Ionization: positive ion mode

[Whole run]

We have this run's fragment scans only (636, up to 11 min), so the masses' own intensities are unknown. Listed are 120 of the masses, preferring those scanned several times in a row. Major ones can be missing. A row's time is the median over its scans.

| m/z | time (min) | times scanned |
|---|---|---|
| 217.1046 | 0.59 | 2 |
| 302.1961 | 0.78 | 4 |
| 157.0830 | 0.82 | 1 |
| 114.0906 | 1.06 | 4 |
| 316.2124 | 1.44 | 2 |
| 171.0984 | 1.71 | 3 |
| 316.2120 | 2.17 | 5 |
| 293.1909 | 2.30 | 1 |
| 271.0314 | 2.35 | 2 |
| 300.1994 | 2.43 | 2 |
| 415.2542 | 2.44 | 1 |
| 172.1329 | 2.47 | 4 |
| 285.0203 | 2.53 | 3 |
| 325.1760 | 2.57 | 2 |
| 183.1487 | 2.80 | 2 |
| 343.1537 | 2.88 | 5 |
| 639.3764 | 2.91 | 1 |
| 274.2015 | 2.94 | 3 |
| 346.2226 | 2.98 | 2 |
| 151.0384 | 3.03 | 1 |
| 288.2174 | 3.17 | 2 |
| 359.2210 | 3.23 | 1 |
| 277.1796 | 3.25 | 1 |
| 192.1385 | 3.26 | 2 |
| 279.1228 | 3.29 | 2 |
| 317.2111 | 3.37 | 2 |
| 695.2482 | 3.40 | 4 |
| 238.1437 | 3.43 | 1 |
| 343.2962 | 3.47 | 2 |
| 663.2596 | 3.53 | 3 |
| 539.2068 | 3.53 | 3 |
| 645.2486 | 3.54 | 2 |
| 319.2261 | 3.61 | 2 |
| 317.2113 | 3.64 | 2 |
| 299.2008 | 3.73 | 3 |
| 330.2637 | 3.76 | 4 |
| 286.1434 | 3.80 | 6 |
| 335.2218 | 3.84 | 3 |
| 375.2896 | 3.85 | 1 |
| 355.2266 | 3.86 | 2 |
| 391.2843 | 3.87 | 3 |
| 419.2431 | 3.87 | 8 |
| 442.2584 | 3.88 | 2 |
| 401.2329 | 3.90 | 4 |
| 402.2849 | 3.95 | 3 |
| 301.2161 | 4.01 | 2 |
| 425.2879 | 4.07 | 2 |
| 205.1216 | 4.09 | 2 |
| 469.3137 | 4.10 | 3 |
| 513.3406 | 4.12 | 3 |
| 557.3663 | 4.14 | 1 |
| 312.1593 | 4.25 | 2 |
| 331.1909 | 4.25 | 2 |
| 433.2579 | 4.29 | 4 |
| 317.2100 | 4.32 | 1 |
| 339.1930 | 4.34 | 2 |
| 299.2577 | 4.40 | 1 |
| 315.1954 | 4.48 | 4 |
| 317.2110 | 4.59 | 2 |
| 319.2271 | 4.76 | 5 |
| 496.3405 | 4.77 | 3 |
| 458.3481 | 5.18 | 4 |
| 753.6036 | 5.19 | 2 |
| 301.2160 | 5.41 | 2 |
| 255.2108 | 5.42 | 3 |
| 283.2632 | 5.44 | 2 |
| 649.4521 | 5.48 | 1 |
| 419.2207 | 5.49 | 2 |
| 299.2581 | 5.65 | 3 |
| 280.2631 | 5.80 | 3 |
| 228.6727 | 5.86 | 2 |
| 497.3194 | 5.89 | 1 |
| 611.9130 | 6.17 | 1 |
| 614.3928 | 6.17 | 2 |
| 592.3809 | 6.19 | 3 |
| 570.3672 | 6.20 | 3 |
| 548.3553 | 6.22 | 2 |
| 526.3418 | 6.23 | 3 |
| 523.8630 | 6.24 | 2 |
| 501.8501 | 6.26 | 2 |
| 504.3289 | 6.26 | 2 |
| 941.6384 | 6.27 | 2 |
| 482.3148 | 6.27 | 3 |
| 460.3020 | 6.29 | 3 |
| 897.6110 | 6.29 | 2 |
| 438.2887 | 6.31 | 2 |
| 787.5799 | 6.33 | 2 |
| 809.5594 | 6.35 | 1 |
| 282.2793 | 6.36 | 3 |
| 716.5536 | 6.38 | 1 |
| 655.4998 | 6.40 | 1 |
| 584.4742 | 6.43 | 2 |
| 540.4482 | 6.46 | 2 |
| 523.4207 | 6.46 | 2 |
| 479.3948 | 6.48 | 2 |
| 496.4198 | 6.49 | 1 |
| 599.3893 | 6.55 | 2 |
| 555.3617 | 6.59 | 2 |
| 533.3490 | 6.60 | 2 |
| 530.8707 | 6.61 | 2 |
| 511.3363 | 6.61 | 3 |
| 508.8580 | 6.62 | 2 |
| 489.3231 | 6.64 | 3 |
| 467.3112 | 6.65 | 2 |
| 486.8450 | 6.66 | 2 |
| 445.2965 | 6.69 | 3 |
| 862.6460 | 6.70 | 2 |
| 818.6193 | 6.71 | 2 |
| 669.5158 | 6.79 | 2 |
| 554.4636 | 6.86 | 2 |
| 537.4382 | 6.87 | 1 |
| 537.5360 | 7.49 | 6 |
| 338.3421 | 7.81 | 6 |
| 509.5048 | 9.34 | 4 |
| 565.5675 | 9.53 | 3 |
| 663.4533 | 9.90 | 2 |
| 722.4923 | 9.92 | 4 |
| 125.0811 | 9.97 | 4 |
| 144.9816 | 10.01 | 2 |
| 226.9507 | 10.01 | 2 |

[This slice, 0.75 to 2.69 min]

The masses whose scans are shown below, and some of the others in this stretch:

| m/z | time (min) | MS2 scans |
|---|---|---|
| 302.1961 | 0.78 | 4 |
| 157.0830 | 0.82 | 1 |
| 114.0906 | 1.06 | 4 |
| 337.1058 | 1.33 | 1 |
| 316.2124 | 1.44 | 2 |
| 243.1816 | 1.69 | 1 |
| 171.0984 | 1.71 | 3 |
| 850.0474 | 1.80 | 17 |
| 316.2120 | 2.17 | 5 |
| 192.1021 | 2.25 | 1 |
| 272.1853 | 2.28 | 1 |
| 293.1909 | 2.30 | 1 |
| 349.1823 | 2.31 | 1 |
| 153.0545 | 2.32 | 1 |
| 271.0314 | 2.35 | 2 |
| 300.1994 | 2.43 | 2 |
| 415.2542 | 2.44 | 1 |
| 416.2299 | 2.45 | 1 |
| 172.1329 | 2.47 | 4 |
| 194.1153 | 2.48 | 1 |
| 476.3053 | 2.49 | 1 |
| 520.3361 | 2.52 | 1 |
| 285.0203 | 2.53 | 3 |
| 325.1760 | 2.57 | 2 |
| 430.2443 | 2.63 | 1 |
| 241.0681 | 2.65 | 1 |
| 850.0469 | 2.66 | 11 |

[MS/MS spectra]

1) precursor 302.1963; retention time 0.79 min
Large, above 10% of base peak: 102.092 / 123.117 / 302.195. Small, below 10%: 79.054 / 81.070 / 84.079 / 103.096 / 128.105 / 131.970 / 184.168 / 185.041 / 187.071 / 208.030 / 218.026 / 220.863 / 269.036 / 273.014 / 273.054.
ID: Tentative composition C15H28NO5+. This scan alone may not settle the call. (p = 0.79).
Peak assignments: 79.054 = C6H7+; 81.070 = C6H9+; 102.092 = C5H12NO+; 123.117 = C9H15+; 302.195 = precursor

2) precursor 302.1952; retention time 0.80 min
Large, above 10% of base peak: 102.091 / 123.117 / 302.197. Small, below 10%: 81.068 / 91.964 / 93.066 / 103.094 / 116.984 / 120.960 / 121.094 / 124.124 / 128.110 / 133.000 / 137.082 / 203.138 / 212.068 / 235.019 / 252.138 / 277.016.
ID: Likely formula C15H27NO5 ([M+H]+, ion C15H28NO5+). This scan alone may not settle the call. (p = 0.74).
Peak assignments: 102.091 = C5H12NO+; 123.117 = C9H15+; 302.197 = precursor
Candidates for C15H27NO5 [M+H]+, with the chance of each: CCON1C(C)(C)CC(OC(=O)CCC(=O)O)CC1(C)C, p=0.07; CC1(C)CC(OC(=O)CCC(=O)O)CC(C)(C)N1CCO, p=0.07; other, p=0.86

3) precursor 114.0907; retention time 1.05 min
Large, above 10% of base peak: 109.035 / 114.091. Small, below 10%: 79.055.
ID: Ion formula C6H12NO+; adduct and structure open. This scan alone may not settle the call.

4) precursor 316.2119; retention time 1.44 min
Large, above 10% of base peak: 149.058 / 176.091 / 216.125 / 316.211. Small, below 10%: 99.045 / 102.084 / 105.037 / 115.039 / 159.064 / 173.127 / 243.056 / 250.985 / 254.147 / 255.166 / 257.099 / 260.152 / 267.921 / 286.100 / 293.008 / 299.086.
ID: Likely formula C16H29NO5 ([M+H]+, ion C16H30NO5+).

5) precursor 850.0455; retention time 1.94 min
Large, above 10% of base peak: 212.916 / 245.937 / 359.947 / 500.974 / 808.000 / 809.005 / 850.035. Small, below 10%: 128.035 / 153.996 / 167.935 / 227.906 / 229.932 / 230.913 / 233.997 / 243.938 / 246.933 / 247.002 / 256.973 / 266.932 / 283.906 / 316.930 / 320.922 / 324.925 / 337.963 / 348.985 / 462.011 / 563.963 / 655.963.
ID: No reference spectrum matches. No confident formula. Precursor loses C3H6 to 808.000. Small ions: 128.035 C5H6NO3+.

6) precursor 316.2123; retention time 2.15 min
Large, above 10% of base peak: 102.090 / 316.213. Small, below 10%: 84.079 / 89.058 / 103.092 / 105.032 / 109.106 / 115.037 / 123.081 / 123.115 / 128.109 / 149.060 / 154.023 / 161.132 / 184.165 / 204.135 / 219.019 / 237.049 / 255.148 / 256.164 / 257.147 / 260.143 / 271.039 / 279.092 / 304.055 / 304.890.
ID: Likely formula C16H29NO5 ([M+H]+, ion C16H30NO5+). This scan alone may not settle the call. (p = 0.85).
Peak assignments: 102.090 = C5H12NO+; 123.081 = C8H11O+; 149.060 = C9H9O2+; 316.213 = precursor
Candidates for C16H29NO5 [M+H]+, with the chance of each: COC(=O)CCC(=O)OCCN1C(C)(C)CC(O)CC1(C)C, p=0.09; CC1(C)CC(OC(=O)CCCC(=O)O)CC(C)(C)N1CCO (in silico), p=0.03; other, p=0.88

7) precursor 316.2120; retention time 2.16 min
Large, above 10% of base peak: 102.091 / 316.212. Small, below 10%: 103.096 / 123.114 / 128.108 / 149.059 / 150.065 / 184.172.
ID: Likely formula C16H29NO5 ([M+H]+, ion C16H30NO5+). (p = 0.89).
Peak assignments: 102.091 = C5H12NO+; 149.059 = C9H9O2+; 316.212 = precursor
Candidates for C16H29NO5 [M+H]+, with the chance of each: COC(=O)CCC(=O)OCCN1C(C)(C)CC(O)CC1(C)C, p=0.11; CC1(C)CC(OC(=O)CCCC(=O)O)CC(C)(C)N1CCO (in silico), p=0.03; COC(=O)CCC(=O)OC1CC(C)(C)N(CCO)C(C)(C)C1 (in silico), p=0.03; other, p=0.83

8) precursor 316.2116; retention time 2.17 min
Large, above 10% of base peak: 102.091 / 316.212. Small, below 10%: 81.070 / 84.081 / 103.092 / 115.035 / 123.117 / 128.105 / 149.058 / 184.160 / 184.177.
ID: Likely formula C16H29NO5 ([M+H]+, ion C16H30NO5+). This scan alone may not settle the call. (p = 0.83).
Peak assignments: 81.070 = C6H9+; 84.081 = C5H10N+; 102.091 = C5H12NO+; 123.117 = C9H15+; 316.212 = precursor
Candidates for C16H29NO5 [M+H]+, with the chance of each: COC(=O)CCC(=O)OCCN1C(C)(C)CC(O)CC1(C)C, p=0.17; COC(=O)CCC(=O)OC1CC(C)(C)N(CCO)C(C)(C)C1 (in silico), p=0.04; other, p=0.79

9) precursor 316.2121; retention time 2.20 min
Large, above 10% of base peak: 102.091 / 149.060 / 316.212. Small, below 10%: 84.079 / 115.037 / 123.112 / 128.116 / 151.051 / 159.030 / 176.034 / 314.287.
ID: Likely formula C16H29NO5 ([M+H]+, ion C16H30NO5+). This scan alone may not settle the call. (p = 0.85).
Peak assignments: 102.091 = C5H12NO+; 149.060 = C9H9O2+; 159.030 = C6H7O5+; 316.212 = precursor
Candidates for C16H29NO5 [M+H]+, with the chance of each: COC(=O)CCC(=O)OCCN1C(C)(C)CC(O)CC1(C)C, p=0.09; CC1(C)CC(OC(=O)CCCC(=O)O)CC(C)(C)N1CCO (in silico), p=0.03; other, p=0.88

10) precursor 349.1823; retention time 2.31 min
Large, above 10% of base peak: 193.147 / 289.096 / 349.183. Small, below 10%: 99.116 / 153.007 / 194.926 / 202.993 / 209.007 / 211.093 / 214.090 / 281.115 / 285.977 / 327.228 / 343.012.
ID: Tentative composition C14H30NaO8+. Another ion of the same compound would help confirm this.

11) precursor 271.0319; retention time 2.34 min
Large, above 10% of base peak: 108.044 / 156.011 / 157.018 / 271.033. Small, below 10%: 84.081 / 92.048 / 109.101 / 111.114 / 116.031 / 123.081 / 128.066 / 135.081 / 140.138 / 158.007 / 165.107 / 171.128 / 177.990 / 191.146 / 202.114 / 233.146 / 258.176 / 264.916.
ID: C9H10N4O2S2, seen as [M+H]+; assigned to sulfamethizole, Cc1nnc(NS(=O)(=O)c2ccc(N)cc2)s1. This scan alone may not settle the call. (p = 0.91).
Peak assignments: 92.048 = C6H6N+ (piece *c1ccc(N)cc1); 108.044 = C6H6NO+; 156.011 = C6H6NO2S+ (piece *S(=O)(=O)c1ccc(N)cc1); 157.018 = C4H5N4OS+; 271.033 = precursor
Candidates for C9H10N4O2S2 [M+H]+, with the chance of each: sulfamethizole, Cc1nnc(NS(=O)(=O)c2ccc(N)cc2)s1, p=0.91; other, p=0.09

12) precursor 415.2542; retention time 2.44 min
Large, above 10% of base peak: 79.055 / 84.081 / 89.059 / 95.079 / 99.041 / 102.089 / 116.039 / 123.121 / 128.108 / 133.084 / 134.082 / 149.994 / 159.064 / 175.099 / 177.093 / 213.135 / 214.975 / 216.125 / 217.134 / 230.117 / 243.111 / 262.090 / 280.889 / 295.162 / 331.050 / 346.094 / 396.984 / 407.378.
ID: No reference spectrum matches. No confident formula. Small ions: 89.059 C4H9O2+, 84.081 C5H10N+, 79.055 C6H7+.

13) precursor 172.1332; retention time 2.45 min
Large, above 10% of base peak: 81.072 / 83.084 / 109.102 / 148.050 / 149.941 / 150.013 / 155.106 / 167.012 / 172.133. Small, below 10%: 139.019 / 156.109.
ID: Ion formula C9H18NO2+; adduct and structure open. This scan alone may not settle the call.

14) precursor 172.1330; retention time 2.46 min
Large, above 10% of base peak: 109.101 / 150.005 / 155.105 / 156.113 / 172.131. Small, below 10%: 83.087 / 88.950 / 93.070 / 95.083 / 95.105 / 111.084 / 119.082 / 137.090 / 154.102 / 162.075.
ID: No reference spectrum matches. No confident formula. Small ions: 109.101 C8H13+.

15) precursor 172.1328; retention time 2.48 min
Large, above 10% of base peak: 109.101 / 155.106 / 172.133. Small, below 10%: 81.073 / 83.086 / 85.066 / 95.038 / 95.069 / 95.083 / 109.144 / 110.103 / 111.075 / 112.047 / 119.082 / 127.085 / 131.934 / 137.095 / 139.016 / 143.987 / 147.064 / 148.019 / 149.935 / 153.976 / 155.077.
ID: Ion formula C9H18NO2+; adduct and structure open. This scan alone may not settle the call. (p = 0.90).
Peak assignments: 83.086 = C6H11+ (C3H7NO2 lost); 109.101 = C8H13+ (CH5NO2 lost); 155.106 = C9H15O2+ (NH3 lost); 172.133 = precursor

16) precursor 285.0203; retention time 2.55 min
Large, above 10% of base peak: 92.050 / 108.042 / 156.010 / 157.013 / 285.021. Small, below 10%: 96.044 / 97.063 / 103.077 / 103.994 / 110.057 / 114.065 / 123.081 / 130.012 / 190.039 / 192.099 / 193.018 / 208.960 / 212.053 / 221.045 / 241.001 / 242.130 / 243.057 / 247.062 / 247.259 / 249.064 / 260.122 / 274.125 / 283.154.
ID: [M+H]+ of C10H9ClN4O2S, probably Sulfachloropyridazine, Nc1ccc(S(=O)(=O)Nc2ccc(Cl)nn2)cc1. This scan alone may not settle the call. (p = 0.77).
Peak assignments: 92.050 = C6H6N+ (piece *c1ccc(N)cc1); 96.044 = C5H6NO+; 108.042 = C4H4N4+•; 114.065 = C4H8N3O+; 156.010 = C6H6NO2S+ (piece *S(=O)(=O)c1ccc(N)cc1); 285.021 = precursor
Candidates for C10H9ClN4O2S [M+H]+, with the chance of each: Sulfachloropyridazine, Nc1ccc(S(=O)(=O)Nc2ccc(Cl)nn2)cc1, p=0.77; Sulfaclozine, Nc1ccc(S(=O)(=O)Nc2cncc(Cl)n2)cc1, p=0.10; other, p=0.13

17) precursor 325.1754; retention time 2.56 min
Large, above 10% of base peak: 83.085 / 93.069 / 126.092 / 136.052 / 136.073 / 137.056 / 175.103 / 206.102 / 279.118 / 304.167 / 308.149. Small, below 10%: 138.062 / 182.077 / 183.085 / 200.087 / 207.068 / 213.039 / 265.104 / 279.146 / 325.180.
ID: Likely formula C16H24N2O5 ([M+H]+, ion C16H25N2O5+). This scan alone may not settle the call. (p = 0.70).
Peak assignments: 83.085 = C6H11+; 93.069 = C7H9+; 126.092 = C7H12NO+; 136.052 = C8H8O2+•; 137.056 = C3H9N2O4+; 206.102 = C8H16NO5+; 308.149 = C16H22NO5+ (NH3 lost)

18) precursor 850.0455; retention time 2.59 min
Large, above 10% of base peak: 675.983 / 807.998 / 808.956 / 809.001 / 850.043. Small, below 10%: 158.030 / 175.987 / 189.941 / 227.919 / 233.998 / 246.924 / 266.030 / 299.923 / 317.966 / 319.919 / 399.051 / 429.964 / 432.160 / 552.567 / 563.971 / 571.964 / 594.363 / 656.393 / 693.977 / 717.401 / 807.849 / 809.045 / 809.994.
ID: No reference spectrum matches. No confident formula. Precursor loses C3H6 to 807.998.

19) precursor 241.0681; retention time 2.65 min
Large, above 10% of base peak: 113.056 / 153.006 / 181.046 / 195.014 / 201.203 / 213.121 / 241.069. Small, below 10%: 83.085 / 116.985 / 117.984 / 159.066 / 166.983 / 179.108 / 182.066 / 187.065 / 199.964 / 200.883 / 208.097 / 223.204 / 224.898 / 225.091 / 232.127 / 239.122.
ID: Tentative composition C9H14NaO6+.

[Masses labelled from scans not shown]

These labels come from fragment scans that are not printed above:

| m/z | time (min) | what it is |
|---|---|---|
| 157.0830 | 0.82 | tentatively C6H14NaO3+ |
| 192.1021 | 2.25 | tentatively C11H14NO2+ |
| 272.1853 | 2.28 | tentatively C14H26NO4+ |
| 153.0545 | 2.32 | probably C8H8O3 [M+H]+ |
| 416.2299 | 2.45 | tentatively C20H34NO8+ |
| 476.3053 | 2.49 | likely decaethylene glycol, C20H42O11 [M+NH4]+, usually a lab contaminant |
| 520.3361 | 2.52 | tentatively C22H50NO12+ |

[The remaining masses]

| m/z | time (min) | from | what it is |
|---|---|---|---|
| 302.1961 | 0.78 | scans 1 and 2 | probably C15H27NO5 [M+H]+ |
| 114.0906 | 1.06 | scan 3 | probably C6H12NO+ |
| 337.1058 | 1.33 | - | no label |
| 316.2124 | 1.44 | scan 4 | probably C16H29NO5 [M+H]+ |
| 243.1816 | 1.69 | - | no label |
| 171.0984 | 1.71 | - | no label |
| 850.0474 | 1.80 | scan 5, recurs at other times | no label (perhaps background, or a peak's tail) |
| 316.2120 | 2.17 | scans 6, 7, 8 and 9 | probably C16H29NO5 [M+H]+ |
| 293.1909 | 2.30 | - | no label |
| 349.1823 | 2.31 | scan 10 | tentatively C14H30NaO8+ |
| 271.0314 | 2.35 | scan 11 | likely sulfamethizole, C9H10N4O2S2 [M+H]+, often an added standard |
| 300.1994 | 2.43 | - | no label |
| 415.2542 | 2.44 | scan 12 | no label |
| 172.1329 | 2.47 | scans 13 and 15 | probably C9H18NO2+ |
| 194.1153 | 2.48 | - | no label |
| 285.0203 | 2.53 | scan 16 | likely Sulfachloropyridazine, C10H9ClN4O2S [M+H]+, often an added standard |
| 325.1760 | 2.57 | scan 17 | probably C16H24N2O5 [M+H]+ |
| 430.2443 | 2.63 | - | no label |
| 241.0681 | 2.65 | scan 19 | tentatively C9H14NaO6+ |
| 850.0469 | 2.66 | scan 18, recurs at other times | no label (perhaps background, or a peak's tail) |